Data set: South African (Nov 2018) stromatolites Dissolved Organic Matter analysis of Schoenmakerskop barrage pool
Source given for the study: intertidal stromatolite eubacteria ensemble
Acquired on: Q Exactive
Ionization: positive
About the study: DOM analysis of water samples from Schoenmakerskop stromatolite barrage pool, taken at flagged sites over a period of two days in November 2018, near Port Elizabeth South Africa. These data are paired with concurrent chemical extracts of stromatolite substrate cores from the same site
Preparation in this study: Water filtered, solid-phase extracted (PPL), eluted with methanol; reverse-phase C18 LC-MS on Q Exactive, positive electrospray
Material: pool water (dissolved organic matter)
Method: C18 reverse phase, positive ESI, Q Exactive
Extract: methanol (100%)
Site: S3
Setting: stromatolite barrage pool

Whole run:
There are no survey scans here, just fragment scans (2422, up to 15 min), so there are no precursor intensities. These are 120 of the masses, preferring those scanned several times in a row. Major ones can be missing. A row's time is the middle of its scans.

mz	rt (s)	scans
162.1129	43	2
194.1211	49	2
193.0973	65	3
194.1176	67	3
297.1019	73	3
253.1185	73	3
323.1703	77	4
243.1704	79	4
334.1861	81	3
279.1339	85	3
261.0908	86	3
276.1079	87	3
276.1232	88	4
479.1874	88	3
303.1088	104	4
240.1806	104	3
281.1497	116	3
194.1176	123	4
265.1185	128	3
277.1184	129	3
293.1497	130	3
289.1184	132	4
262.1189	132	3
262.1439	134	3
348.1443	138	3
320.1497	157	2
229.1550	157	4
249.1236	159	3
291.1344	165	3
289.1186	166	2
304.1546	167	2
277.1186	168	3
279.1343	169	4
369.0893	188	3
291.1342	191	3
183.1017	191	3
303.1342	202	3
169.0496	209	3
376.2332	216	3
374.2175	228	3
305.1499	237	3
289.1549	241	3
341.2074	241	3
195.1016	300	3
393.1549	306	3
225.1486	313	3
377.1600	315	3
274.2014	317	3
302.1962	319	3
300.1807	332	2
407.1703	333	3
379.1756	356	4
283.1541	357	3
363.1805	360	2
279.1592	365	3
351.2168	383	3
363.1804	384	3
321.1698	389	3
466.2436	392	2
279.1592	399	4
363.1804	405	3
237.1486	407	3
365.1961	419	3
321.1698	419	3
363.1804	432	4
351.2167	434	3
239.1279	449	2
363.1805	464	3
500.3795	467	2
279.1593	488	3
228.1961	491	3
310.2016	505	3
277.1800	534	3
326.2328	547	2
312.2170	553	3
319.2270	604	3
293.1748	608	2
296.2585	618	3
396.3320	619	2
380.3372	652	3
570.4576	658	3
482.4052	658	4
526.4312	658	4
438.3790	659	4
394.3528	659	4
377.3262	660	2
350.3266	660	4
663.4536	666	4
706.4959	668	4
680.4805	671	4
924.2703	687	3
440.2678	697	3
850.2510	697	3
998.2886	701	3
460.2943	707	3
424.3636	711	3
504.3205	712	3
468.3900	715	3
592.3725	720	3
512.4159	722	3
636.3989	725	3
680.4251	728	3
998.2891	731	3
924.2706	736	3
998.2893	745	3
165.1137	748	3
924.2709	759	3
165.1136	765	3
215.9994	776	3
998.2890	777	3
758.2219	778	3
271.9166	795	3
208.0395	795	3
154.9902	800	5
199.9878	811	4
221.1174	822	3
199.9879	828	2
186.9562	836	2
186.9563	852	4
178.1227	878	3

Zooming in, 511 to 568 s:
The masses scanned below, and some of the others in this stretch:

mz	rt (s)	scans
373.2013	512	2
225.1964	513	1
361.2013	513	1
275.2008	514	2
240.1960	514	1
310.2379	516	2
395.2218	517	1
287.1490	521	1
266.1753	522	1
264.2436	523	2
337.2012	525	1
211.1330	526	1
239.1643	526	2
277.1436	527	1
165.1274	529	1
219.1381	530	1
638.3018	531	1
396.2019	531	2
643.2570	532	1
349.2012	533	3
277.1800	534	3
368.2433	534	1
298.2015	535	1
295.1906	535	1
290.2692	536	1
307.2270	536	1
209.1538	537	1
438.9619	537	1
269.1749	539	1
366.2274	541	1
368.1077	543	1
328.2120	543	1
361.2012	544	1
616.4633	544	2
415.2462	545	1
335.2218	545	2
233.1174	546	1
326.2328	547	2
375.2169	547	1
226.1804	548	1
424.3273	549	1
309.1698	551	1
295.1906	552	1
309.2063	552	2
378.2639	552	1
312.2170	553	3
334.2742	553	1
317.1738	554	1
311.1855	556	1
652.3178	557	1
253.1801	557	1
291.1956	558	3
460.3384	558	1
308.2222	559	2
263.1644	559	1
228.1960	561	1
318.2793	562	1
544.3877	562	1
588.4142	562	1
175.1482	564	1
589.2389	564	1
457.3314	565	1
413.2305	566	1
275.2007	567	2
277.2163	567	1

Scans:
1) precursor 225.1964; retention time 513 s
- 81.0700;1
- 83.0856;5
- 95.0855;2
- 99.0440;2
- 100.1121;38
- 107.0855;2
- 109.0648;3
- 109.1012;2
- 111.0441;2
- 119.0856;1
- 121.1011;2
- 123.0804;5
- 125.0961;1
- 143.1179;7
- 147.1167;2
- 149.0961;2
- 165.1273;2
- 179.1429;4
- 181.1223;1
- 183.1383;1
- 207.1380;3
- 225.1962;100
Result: Tentatively Dicyclohexylurea, O=C(NC1CCCCC1)NC1CCCCC1 (C13H24N2O, [M+H]+). (p = 0.70).
Possible structures for C13H24N2O [M+H]+ (probability): Dicyclohexylurea, O=C(NC1CCCCC1)NC1CCCCC1 0.70; not listed 0.30
Fragment ions: 83.0856 = C6H11+ loss of C7H14N2O; 95.0855 = C7H11+ loss of C6H14N2O; 100.1121 = C6H14N+ loss of C7H11NO; 107.0855 = C8H11+ loss of C5H14N2O; 109.0648 = C7H9O+ loss of C6H16N2; 109.1012 = C8H13+ loss of C5H12N2O; 123.0804 = C8H11O+ loss of C5H14N2; 143.1179 = C7H15N2O+ loss of C6H10; 147.1167 = C11H15+; 165.1273 = C11H17O+ loss of C2H8N2; 179.1429 = C12H19O+ loss of CH6N2; 225.1962 = C13H25N2O+ precursor

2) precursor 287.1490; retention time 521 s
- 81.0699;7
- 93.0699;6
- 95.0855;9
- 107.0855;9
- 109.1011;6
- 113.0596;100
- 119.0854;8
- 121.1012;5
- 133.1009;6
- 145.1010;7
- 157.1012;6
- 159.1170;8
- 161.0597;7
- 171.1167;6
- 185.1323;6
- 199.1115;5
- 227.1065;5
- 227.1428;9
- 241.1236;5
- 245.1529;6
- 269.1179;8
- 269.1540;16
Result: Ion formula probably C14H23O6+. (p = 0.61).
Possible structures for C14H22O6 [M+H]+ (probability): C=C(C)C(=O)OCCOCCOCCOC(=O)C(=C)C 0.38; 9,10-dihydro-(6R,11R,12R,14R)-colletodiol, CC1CC(O)C(O)CCC(=O)OC(C)CC=CC(=O)O1 0.05; not listed 0.57
Fragment ions: 81.0699 = C6H9+; 93.0699 = C7H9+ loss of C7H14O6; 95.0855 = C7H11+ loss of C7H12O6; 107.0855 = C8H11+ loss of C6H12O6; 109.1011 = C8H13+ loss of C6H10O6; 113.0596 = C6H9O2+ loss of C8H14O4; 119.0854 = C9H11+ loss of C5H12O6; 133.1009 = C10H13+ loss of C4H10O6; 145.1010 = C11H13+; 157.1012 = C12H13+; 159.1170 = C12H15+; 171.1167 = C13H15+

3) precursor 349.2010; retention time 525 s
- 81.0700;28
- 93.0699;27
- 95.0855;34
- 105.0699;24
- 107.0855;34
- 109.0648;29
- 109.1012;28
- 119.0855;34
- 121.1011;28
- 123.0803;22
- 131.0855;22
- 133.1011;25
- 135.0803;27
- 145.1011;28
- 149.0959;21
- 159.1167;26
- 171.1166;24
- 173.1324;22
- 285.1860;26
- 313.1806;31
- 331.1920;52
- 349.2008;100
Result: Likely formula C20H28O5 ([M+H]+, ion C20H29O5+). (p = 0.87).
Fragment ions: 81.0700 = C6H9+; 93.0699 = C7H9+; 95.0855 = C7H11+; 105.0699 = C8H9+; 107.0855 = C8H11+; 109.0648 = C7H9O+; 109.1012 = C8H13+; 119.0855 = C9H11+; 123.0803 = C8H11O+; 131.0855 = C10H11+; 133.1011 = C10H13+; 135.0803 = C9H11O+; 145.1011 = C11H13+; 149.0959 = C10H13O+; 159.1167 = C12H15+ loss of C8H14O5; 171.1166 = C13H15+ loss of C7H14O5; 173.1324 = C13H17+ loss of C7H12O5; 313.1806 = C20H25O3+ loss of 2 H2O; 349.2008 = C20H29O5+ precursor

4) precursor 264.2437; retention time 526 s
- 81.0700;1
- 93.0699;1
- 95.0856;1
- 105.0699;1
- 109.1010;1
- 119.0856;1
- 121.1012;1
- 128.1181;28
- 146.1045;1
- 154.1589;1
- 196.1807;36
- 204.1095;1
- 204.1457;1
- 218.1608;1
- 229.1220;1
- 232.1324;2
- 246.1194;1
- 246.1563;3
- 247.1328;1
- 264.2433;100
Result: Likely formula C16H29N3 ([M+H]+, ion C16H30N3+). (p = 0.88).
Possible structures for C16H29N3 [M+H]+ (probability): 1,2,3-tris(3-methylbut-2-enyl)guanidine, CC(C)=CCN=C(NCC=C(C)C)NCC=C(C)C 0.21; CC(C)=CCNC(=N)N(CC=C(C)C)CC=C(C)C (in silico) 0.13; not listed 0.66
Fragment ions: 128.1181 = C6H14N3+ loss of C10H16; 196.1807 = C11H22N3+ loss of C5H8; 264.2433 = C16H30N3+ precursor

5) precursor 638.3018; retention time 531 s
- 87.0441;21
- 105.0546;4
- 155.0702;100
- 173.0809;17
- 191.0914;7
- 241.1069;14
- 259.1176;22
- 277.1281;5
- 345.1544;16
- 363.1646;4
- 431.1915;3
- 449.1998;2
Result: Likely CC(O)CC(=O)OC(C)CC(=O)OC(C)CC(=O)OC(C)CC(=O)OC(C)CC(=O)OC(C)CC(=O)OC(C)CC(=O)O (C28H44O15, [M+NH4]+). (p = 0.75). Class: Carboxylic acids and derivatives.
Possible structures for C28H44O15 [M+NH4]+ (probability): CC(O)CC(=O)OC(C)CC(=O)OC(C)CC(=O)OC(C)CC(=O)OC(C)CC(=O)OC(C)CC(=O)OC(C)CC(=O)O 0.75; not listed 0.25
Fragment ions: 87.0441 = C4H7O2+; 155.0702 = C8H11O3+; 173.0809 = C8H13O4+; 191.0914 = C8H15O5+; 241.1069 = C12H17O5+; 259.1176 = C12H19O6+; 277.1281 = C12H21O7+; 345.1544 = C16H25O8+

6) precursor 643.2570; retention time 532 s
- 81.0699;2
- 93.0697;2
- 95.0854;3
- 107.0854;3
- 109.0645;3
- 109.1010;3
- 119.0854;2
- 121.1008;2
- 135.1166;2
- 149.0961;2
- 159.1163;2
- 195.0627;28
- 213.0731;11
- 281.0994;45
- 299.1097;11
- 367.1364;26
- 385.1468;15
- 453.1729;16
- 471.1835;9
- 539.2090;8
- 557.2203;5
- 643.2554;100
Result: Elutes with scan 5, and the two masses fit one molecule, C28H44O15, as [M+NH4]+ there and [M+Na]+ here. Tentatively CC(O)CC(=O)OC(C)CC(=O)OC(C)CC(=O)OC(C)CC(=O)OC(C)CC(=O)OC(C)CC(=O)OC(C)CC(=O)O (C28H44O15, [M+Na]+). (p = 0.53). Class: Carboxylic acids and derivatives.
Possible structures for C28H44O15 [M+Na]+ (probability): CC(O)CC(=O)OC(C)CC(=O)OC(C)CC(=O)OC(C)CC(=O)OC(C)CC(=O)OC(C)CC(=O)OC(C)CC(=O)O 0.53; not listed 0.47
Fragment ions: 81.0699 = C6H9+; 93.0697 = C7H9+; 95.0854 = C7H11+; 107.0854 = C8H11+; 109.0645 = C7H9O+; 109.1010 = C8H13+; 119.0854 = C9H11+; 135.1166 = C10H15+; 149.0961 = C10H13O+; 159.1163 = C12H15+; 195.0627 = C8H12NaO4+; 213.0731 = C8H14NaO5+; 281.0994 = C12H18NaO6+; 299.1097 = C12H20NaO7+; 367.1364 = C16H24NaO8+; 385.1468 = C16H26NaO9+; 453.1729 = C20H30NaO10+ loss of C8H14O5; 471.1835 = C20H32NaO11+ loss of C8H12O4; 539.2090 = C24H36NaO12+ loss of C4H8O3; 557.2203 = C24H38NaO13+ loss of C4H6O2; 643.2554 = C28H44NaO15+ precursor

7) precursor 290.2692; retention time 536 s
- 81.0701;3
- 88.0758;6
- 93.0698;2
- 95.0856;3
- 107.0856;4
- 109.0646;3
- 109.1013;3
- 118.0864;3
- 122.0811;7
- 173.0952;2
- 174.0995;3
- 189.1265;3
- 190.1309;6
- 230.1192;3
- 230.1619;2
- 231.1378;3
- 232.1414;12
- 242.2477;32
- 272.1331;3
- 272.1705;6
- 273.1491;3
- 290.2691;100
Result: Ion formula probably C16H36NO3+. (p = 0.87).
Possible structures for C16H32O3 [M+NH4]+ (probability): 16-hydroxypalmitic acid, O=C(O)CCCCCCCCCCCCCCCO 0.25; not listed 0.75
Fragment ions: 81.0701 = C6H9+; 88.0758 = C4H10NO+; 93.0698 = C7H9+; 95.0856 = C7H11+; 107.0856 = C8H11+; 109.0646 = C7H9O+; 109.1013 = C8H13+; 118.0864 = C5H12NO2+ loss of C11H24O; 122.0811 = C4H12NO3+ loss of C12H24; 242.2477 = C15H32NO+ loss of CH4O2; 290.2691 = C16H36NO3+ precursor

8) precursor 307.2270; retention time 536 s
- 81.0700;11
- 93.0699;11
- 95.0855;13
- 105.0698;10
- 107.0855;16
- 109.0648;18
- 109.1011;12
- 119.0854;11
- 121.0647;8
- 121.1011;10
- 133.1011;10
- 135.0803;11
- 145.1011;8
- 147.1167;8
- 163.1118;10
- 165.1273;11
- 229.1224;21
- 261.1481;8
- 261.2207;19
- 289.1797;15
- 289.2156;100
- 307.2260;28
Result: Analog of 8-[3-oxo-2-[(E)-pent-2-enyl]cyclopenten-1-yl]octanoic acid (CCC=CCC1=C(CCCCCCCC(=O)O)CCC1=O); mass difference +14.0157, +CH2. So [M+H]+ of C19H30O3. The link is tentative.
Fragment ions: 81.0700 = C6H9+; 93.0699 = C7H9+; 95.0855 = C7H11+; 105.0698 = C8H9+; 107.0855 = C8H11+; 109.0648 = C7H9O+ loss of C12H22O2; 109.1011 = C8H13+ loss of C11H18O3; 119.0854 = C9H11+ loss of C10H20O3; 121.0647 = C8H9O+ loss of C11H22O2; 133.1011 = C10H13+ loss of C9H18O3; 135.0803 = C9H11O+ loss of C10H20O2; 145.1011 = C11H13+ loss of C8H18O3; 147.1167 = C11H15+ loss of C8H16O3; 163.1118 = C11H15O+ loss of C8H16O2; 261.2207 = C18H29O+ loss of CH2O2; 289.2156 = C19H29O2+ loss of H2O; 307.2260 = C19H31O3+ precursor

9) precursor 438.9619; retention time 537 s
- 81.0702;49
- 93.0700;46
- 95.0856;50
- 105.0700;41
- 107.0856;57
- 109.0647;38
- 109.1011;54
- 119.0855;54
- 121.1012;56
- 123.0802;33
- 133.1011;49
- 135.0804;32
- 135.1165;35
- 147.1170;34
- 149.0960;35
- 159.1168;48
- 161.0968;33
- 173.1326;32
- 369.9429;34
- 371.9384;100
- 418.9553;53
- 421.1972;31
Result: Losses from the precursor: HF to 418.9553. By mass alone: 173.1326 C13H17+, 159.1168 C12H15+, 149.0960 C10H13O+, 147.1170 C11H15+, 135.1165 C10H15+, 135.0804 C9H11O+, 133.1011 C10H13+, 123.0802 C8H11O+, 119.0855 C9H11+, 109.1011 C8H13+, 109.0647 C7H9O+, 107.0856 C8H11+, 105.0700 C8H9+, 95.0856 C7H11+, 93.0700 C7H9+, 81.0702 C6H9+.

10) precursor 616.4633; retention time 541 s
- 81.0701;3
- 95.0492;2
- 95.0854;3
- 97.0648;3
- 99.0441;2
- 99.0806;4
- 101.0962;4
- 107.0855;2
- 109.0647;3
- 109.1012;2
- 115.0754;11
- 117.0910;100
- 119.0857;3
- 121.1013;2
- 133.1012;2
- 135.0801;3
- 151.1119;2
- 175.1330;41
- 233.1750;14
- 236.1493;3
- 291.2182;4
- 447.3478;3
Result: Likely PPG (10), CC(O)COC(C)COC(C)COC(C)COC(C)COC(C)COC(C)COC(C)COC(C)COC(C)CO or a close isomer (C30H62O11, [M+NH4]+). (p = 0.87). Class: Organooxygen compounds.
Possible structures for C30H62O11 [M+NH4]+ (probability): PPG (10), CC(O)COC(C)COC(C)COC(C)COC(C)COC(C)COC(C)COC(C)COC(C)COC(C)CO 0.22; not listed 0.78
Fragment ions: 99.0806 = C6H11O+; 101.0962 = C6H13O+; 115.0754 = C6H11O2+; 117.0910 = C6H13O2+; 175.1330 = C9H19O3+; 233.1750 = C12H25O4+

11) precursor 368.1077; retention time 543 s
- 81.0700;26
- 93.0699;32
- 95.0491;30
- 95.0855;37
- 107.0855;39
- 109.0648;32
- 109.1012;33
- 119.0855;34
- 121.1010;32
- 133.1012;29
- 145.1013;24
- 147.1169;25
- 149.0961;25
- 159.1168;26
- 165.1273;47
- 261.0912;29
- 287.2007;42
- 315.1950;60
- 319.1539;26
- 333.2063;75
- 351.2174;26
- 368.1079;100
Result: Likely formula C16H18FN3O4S ([M+H]+, ion C16H19FN3O4S+). This scan alone may not settle the call. (p = 0.73).
Possible structures for C16H18FN3O4S [M+H]+ (probability): CC(C)c1nc(N(C)S(C)(=O)=O)nc(-c2ccc(F)cc2)c1C(=O)O 0.20; not listed 0.80
Fragment ions: 81.0700 = C6H9+; 93.0699 = C7H9+; 95.0491 = C6H7O+; 95.0855 = C7H11+; 107.0855 = C8H11+; 109.0648 = C7H9O+; 109.1012 = C8H13+; 119.0855 = C9H11+; 133.1012 = C10H13+; 145.1013 = C11H13+; 147.1169 = C11H15+; 149.0961 = C10H13O+; 159.1168 = C12H15+; 165.1273 = C11H17O+; 368.1079 = C16H19FN3O4S+ precursor

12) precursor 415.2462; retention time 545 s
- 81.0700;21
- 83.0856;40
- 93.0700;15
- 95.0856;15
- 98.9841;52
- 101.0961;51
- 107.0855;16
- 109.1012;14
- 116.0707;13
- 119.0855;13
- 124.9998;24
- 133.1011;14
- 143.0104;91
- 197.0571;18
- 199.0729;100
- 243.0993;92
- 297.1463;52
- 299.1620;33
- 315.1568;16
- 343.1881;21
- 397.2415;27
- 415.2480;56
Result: By mass alone: 133.1011 C10H13+, 119.0855 C9H11+, 116.0707 C5H10NO2+, 109.1012 C8H13+, 107.0855 C8H11+, 101.0961 C6H13O+, 95.0856 C7H11+, 93.0700 C7H9+, 83.0856 C6H11+, 81.0700 C6H9+.

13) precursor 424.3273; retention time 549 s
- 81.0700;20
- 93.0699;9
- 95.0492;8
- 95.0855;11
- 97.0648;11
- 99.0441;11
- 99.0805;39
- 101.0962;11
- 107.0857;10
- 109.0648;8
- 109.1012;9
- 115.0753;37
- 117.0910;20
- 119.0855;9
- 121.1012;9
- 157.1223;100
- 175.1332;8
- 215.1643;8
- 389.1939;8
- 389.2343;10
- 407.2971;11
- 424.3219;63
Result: Candidate ion formulas, none certain: C21H46NO7+ 0.84. The first would be C21H42O7 as [M+NH4]+. Assuming C21H46NO7+: fragments: 215.1643 C12H23O3+, 175.1332 C9H19O3+, 157.1223 C9H17O2+, 119.0855 C9H11+, 117.0910 C6H13O2+, 115.0753 C6H11O2+, 109.1012 C8H13+, 109.0648 C7H9O+, 107.0857 C8H11+, 101.0962 C6H13O+, 99.0805 C6H11O+, 99.0441 C5H7O2+, 97.0648 C6H9O+, 95.0855 C7H11+, 95.0492 C6H7O+, 93.0699 C7H9+, 81.0700 C6H9+.

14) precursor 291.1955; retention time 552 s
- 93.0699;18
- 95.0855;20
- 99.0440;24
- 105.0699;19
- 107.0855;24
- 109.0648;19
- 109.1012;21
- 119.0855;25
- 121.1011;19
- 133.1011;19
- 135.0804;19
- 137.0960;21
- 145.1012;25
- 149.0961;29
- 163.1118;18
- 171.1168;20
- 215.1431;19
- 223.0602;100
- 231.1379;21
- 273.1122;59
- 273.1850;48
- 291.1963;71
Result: Composition C18H27O3+; not identified further. (p = 1.00).
Fragment ions: 93.0699 = C7H9+ loss of C11H18O3; 95.0855 = C7H11+ loss of C11H16O3; 99.0440 = C5H7O2+ loss of C13H20O; 105.0699 = C8H9+ loss of C10H18O3; 107.0855 = C8H11+ loss of C10H16O3; 109.0648 = C7H9O+ loss of C11H18O2; 109.1012 = C8H13+ loss of C10H14O3; 119.0855 = C9H11+ loss of C9H16O3; 133.1011 = C10H13+ loss of C8H14O3; 135.0804 = C9H11O+ loss of C9H16O2; 137.0960 = C9H13O+ loss of C9H14O2; 145.1012 = C11H13+ loss of C7H14O3; 149.0961 = C10H13O+ loss of C8H14O2; 163.1118 = C11H15O+ loss of C7H12O2; 171.1168 = C13H15+ loss of C5H12O3; 215.1431 = C15H19O+ loss of C3H8O2; 231.1379 = C15H19O2+ loss of C3H8O; 273.1850 = C18H25O2+ loss of H2O; 291.1963 = C18H27O3+ precursor

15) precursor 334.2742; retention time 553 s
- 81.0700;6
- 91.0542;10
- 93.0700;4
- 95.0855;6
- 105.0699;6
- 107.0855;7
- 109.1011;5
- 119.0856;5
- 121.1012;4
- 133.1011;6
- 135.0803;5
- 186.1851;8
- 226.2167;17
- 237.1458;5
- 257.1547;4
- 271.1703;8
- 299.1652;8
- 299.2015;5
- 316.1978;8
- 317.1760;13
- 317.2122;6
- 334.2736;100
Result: Composition C21H36NO2+; not identified further. (p = 0.91).
Fragment ions: 81.0700 = C6H9+; 91.0542 = C7H7+; 93.0700 = C7H9+; 95.0855 = C7H11+; 105.0699 = C8H9+; 107.0855 = C8H11+; 109.1011 = C8H13+; 119.0856 = C9H11+; 133.1011 = C10H13+; 135.0803 = C9H11O+ loss of C12H25NO; 186.1851 = C11H24NO+ loss of C10H12O; 226.2167 = C14H28NO+ loss of C7H8O; 334.2736 = C21H36NO2+ precursor

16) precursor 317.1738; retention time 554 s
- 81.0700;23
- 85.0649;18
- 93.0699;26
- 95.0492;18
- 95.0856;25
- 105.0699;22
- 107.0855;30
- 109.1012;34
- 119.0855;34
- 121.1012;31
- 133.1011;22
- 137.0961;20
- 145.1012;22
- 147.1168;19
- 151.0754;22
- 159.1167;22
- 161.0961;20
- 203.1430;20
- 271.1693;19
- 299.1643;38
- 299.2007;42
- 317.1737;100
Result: Composition C19H25O4+; not identified further. (p = 1.00).
Fragment ions: 81.0700 = C6H9+; 85.0649 = C5H9O+; 93.0699 = C7H9+; 95.0492 = C6H7O+; 95.0856 = C7H11+; 105.0699 = C8H9+; 107.0855 = C8H11+; 109.1012 = C8H13+; 119.0855 = C9H11+ loss of C10H14O4; 133.1011 = C10H13+ loss of C9H12O4; 137.0961 = C9H13O+ loss of C10H12O3; 145.1012 = C11H13+ loss of C8H12O4; 147.1168 = C11H15+ loss of C8H10O4; 151.0754 = C9H11O2+ loss of C10H14O2; 159.1167 = C12H15+ loss of C7H10O4; 161.0961 = C11H13O+ loss of C8H12O3; 203.1430 = C14H19O+ loss of C5H6O3; 271.1693 = C18H23O2+ loss of CH2O2; 299.1643 = C19H23O3+ loss of H2O; 317.1737 = C19H25O4+ precursor

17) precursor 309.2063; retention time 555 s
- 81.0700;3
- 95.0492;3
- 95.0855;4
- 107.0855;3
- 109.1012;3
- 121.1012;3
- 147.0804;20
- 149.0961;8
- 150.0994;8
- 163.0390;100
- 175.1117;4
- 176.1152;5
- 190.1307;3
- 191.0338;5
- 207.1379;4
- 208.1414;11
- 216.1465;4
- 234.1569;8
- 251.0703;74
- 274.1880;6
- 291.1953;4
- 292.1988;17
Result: Ion formula probably C18H29O4+. (p = 0.83).
Fragment ions: 147.0804 = C10H11O+ loss of C8H18O3; 149.0961 = C10H13O+ loss of C8H16O3; 163.0390 = C9H7O3+; 207.1379 = C13H19O2+ loss of C5H10O2

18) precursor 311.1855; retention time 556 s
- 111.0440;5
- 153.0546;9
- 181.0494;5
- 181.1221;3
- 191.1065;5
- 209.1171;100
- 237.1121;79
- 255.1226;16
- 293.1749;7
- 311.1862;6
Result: Likely formula C17H26O5 ([M+H]+, ion C17H27O5+). (p = 0.83).
Fragment ions: 111.0440 = C6H7O2+; 153.0546 = C8H9O3+ loss of C9H18O2; 181.0494 = C9H9O4+ loss of C8H18O; 191.1065 = C12H15O2+ loss of C5H12O3; 209.1171 = C12H17O3+ loss of C5H10O2; 237.1121 = C13H17O4+ loss of C4H10O; 255.1226 = C13H19O5+ loss of C4H8; 293.1749 = C17H25O4+ loss of H2O; 311.1862 = C17H27O5+ precursor

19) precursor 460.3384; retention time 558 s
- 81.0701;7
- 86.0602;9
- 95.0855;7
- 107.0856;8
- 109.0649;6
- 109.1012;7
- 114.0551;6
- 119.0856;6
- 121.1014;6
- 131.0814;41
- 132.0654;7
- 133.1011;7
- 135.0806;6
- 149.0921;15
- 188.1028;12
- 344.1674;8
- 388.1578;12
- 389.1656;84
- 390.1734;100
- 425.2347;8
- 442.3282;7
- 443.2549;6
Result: By mass alone: 149.0921 C5H13N2O3+, 135.0806 C9H11O+, 133.1011 C10H13+, 132.0654 C5H10NO3+, 131.0814 C5H11N2O2+, 119.0856 C9H11+, 114.0551 C5H8NO2+, 109.1012 C8H13+, 109.0649 C7H9O+, 107.0856 C8H11+, 95.0855 C7H11+, 86.0602 C4H8NO+, 81.0701 C6H9+.

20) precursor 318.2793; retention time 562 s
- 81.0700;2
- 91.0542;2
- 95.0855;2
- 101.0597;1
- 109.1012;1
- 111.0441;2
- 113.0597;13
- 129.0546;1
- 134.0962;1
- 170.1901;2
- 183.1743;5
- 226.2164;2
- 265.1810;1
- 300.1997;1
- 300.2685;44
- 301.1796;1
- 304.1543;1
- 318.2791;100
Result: Composition C21H36NO+; not identified further. (p = 1.00).
Fragment ions: 81.0700 = C6H9+; 95.0855 = C7H11+; 170.1901 = C11H24N+ loss of C10H12O; 183.1743 = C12H23O+ loss of C9H13N; 300.2685 = C21H34N+ loss of H2O; 318.2791 = C21H36NO+ precursor

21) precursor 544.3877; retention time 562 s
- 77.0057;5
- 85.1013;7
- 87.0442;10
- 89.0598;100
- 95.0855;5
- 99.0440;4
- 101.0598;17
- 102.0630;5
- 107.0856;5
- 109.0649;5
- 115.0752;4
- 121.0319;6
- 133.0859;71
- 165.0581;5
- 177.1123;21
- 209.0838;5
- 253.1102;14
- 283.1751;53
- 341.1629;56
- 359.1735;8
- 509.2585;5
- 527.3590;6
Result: By mass alone: 133.0859 C6H13O3+, 107.0856 C8H11+, 101.0598 C5H9O2+, 95.0855 C7H11+, 89.0598 C4H9O2+, 87.0442 C4H7O2+, 85.1013 C6H13+. Often a marker: 133.0859 (polyethylene glycol unit), 89.0598 (polyethylene glycol unit); isomers are possible.

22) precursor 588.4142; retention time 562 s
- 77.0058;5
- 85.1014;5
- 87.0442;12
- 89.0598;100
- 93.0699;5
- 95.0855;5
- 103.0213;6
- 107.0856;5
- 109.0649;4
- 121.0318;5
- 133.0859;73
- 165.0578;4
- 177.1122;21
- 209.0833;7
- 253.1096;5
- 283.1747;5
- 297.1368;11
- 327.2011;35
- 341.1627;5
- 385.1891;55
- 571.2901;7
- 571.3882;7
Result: Ion formula probably C28H62NO9S+. (p = 0.64).
Fragment ions: 77.0058 = C2H5OS+; 85.1014 = C6H13+; 87.0442 = C4H7O2+; 89.0598 = C4H9O2+; 93.0699 = C7H9+; 95.0855 = C7H11+; 103.0213 = C4H7OS+; 107.0856 = C8H11+; 109.0649 = C7H9O+; 121.0318 = C4H9O2S+; 133.0859 = C6H13O3+; 165.0578 = C6H13O3S+; 177.1122 = C8H17O4+; 283.1747 = C12H27O7+; 297.1368 = C12H25O6S+; 327.2011 = C14H31O8+; 571.3882 = C28H59O9S+ loss of NH3

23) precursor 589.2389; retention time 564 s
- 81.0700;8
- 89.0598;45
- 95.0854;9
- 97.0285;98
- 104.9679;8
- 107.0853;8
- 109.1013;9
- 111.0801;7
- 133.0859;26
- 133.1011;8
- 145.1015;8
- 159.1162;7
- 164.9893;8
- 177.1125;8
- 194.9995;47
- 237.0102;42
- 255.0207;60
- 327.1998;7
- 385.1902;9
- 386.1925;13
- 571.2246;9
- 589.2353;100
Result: By mass alone: 145.1015 C11H13+, 133.1011 C10H13+, 133.0859 C6H13O3+, 111.0801 C7H11O+, 109.1013 C8H13+, 107.0853 C8H11+, 97.0285 C5H5O2+, 95.0854 C7H11+, 89.0598 C4H9O2+, 81.0700 C6H9+. Often a marker: 133.0859 (polyethylene glycol unit), 89.0598 (polyethylene glycol unit); isomers are possible.

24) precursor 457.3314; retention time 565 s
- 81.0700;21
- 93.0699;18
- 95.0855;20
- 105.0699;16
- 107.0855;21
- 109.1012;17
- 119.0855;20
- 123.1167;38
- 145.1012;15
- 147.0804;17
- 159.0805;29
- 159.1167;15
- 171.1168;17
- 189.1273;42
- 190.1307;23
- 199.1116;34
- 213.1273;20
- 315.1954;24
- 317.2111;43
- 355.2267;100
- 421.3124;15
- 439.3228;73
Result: Likely formula C29H44O4 ([M+H]+, ion C29H45O4+). (p = 0.74).
Possible structures for C29H44O4 [M+H]+ (probability): Callystatin A, CCC(C=CC1CC=CC(=O)O1)=CC(C)CC=CC(C)=CC(C)C(=O)C(C)C(O)C(C)CC 0.16; CC(C)=CCCC1=C2C(CC3(C)C2CC(O)C2C4(C)CCC(O)C(C)C4CCC23C)OC1=O 0.03; not listed 0.81
Fragment ions: 81.0700 = C6H9+; 93.0699 = C7H9+; 95.0855 = C7H11+; 105.0699 = C8H9+; 107.0855 = C8H11+; 109.1012 = C8H13+; 119.0855 = C9H11+; 123.1167 = C9H15+; 145.1012 = C11H13+; 147.0804 = C10H11O+; 159.0805 = C11H11O+; 159.1167 = C12H15+; 171.1168 = C13H15+; 189.1273 = C13H17O+; 199.1116 = C14H15O+; 213.1273 = C15H17O+; 315.1954 = C20H27O3+ loss of C9H18O; 317.2111 = C20H29O3+ loss of C9H16O; 355.2267 = C23H31O3+ loss of C6H14O

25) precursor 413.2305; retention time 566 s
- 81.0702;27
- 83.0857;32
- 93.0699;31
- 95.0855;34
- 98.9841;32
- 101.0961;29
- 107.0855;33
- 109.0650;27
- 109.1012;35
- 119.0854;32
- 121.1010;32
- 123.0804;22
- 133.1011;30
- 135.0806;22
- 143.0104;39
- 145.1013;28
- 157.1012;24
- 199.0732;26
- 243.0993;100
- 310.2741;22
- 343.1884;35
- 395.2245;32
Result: By mass alone: 157.1012 C12H13+, 145.1013 C11H13+, 135.0806 C9H11O+, 133.1011 C10H13+, 123.0804 C8H11O+, 119.0854 C9H11+, 109.1012 C8H13+, 109.0650 C7H9O+, 107.0855 C8H11+, 101.0961 C6H13O+, 95.0855 C7H11+, 93.0699 C7H9+, 83.0857 C6H11+, 81.0702 C6H9+. Candidate ion formulas, none certain: C18H38O8P+ 0.11; C23H34NaO5+ 0.08.

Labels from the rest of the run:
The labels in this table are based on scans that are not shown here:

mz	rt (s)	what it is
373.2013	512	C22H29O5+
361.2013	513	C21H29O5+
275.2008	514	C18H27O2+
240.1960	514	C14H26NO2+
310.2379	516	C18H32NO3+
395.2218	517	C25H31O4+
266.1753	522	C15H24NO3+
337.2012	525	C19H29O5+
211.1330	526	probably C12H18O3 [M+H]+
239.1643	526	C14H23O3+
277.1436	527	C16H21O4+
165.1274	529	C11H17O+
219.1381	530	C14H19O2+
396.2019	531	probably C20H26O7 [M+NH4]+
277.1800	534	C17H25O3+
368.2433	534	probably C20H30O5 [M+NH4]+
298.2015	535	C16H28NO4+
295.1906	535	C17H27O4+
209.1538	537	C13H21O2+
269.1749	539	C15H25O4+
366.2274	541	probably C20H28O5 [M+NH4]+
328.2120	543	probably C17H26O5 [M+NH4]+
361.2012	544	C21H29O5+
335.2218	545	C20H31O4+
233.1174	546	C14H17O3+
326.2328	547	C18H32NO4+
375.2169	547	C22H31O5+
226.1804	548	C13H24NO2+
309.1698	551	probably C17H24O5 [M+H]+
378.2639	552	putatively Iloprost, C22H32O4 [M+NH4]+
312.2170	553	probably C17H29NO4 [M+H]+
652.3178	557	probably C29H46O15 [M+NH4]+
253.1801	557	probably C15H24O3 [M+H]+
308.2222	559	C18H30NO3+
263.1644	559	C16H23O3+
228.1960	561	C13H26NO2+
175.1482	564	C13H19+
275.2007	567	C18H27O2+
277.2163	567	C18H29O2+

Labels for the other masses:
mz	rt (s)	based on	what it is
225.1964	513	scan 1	tentatively Dicyclohexylurea, C13H24N2O [M+H]+, usually a lab contaminant
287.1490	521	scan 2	tentatively C14H23O6+
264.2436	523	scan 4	probably C16H29N3 [M+H]+
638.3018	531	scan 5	likely CC(O)CC(=O)OC(C)CC(=O)OC(C)CC(=O)OC(C)CC(=O)OC(C)CC(=O)OC(C)CC(=O)OC(C)CC(=O)O, C28H44O15 [M+NH4]+, usually a lab contaminant
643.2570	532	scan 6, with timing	probably [M+Na]+ of the molecule that gives 638.3018 (C28H44O15), usually a lab contaminant
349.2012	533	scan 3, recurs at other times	probably C20H28O5 [M+H]+ (perhaps background, or a peak's tail)
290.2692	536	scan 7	tentatively C16H36NO3+
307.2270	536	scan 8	probably C19H30O3 [M+H]+
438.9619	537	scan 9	no label
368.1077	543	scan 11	probably C16H18FN3O4S [M+H]+
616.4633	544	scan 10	likely PPG (10) or an isomer, C30H62O11 [M+NH4]+, usually a lab contaminant
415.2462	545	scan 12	no label
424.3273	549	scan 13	no label
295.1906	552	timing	probably [M+H-NH3]+ of the molecule that gives 312.2170 (C17H29NO4)
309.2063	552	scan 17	tentatively C18H29O4+
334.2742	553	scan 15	C21H36NO2+
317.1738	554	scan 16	C19H25O4+
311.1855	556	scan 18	probably C17H26O5 [M+H]+
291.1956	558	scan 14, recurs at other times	C18H27O3+ (perhaps background, or a peak's tail)
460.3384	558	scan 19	no label
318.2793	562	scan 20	C21H36NO+
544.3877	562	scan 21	no label
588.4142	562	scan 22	tentatively C28H62NO9S+
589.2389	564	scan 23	no label
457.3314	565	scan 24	probably C29H44O4 [M+H]+
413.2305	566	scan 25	no label

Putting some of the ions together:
- At 531 s, 2 masses probably come from one molecule, likely CC(O)CC(=O)OC(C)CC(=O)OC(C)CC(=O)OC(C)CC(=O)OC(C)CC(=O)OC(C)CC(=O)OC(C)CC(=O)O (C28H44O15), usually a lab contaminant: 638.3018 [M+NH4]+ and 643.2570 [M+Na]+.
- At 553 s, 2 masses probably come from one molecule, C17H29NO4: 312.2170 [M+H]+ and 295.1906 [M+H-NH3]+.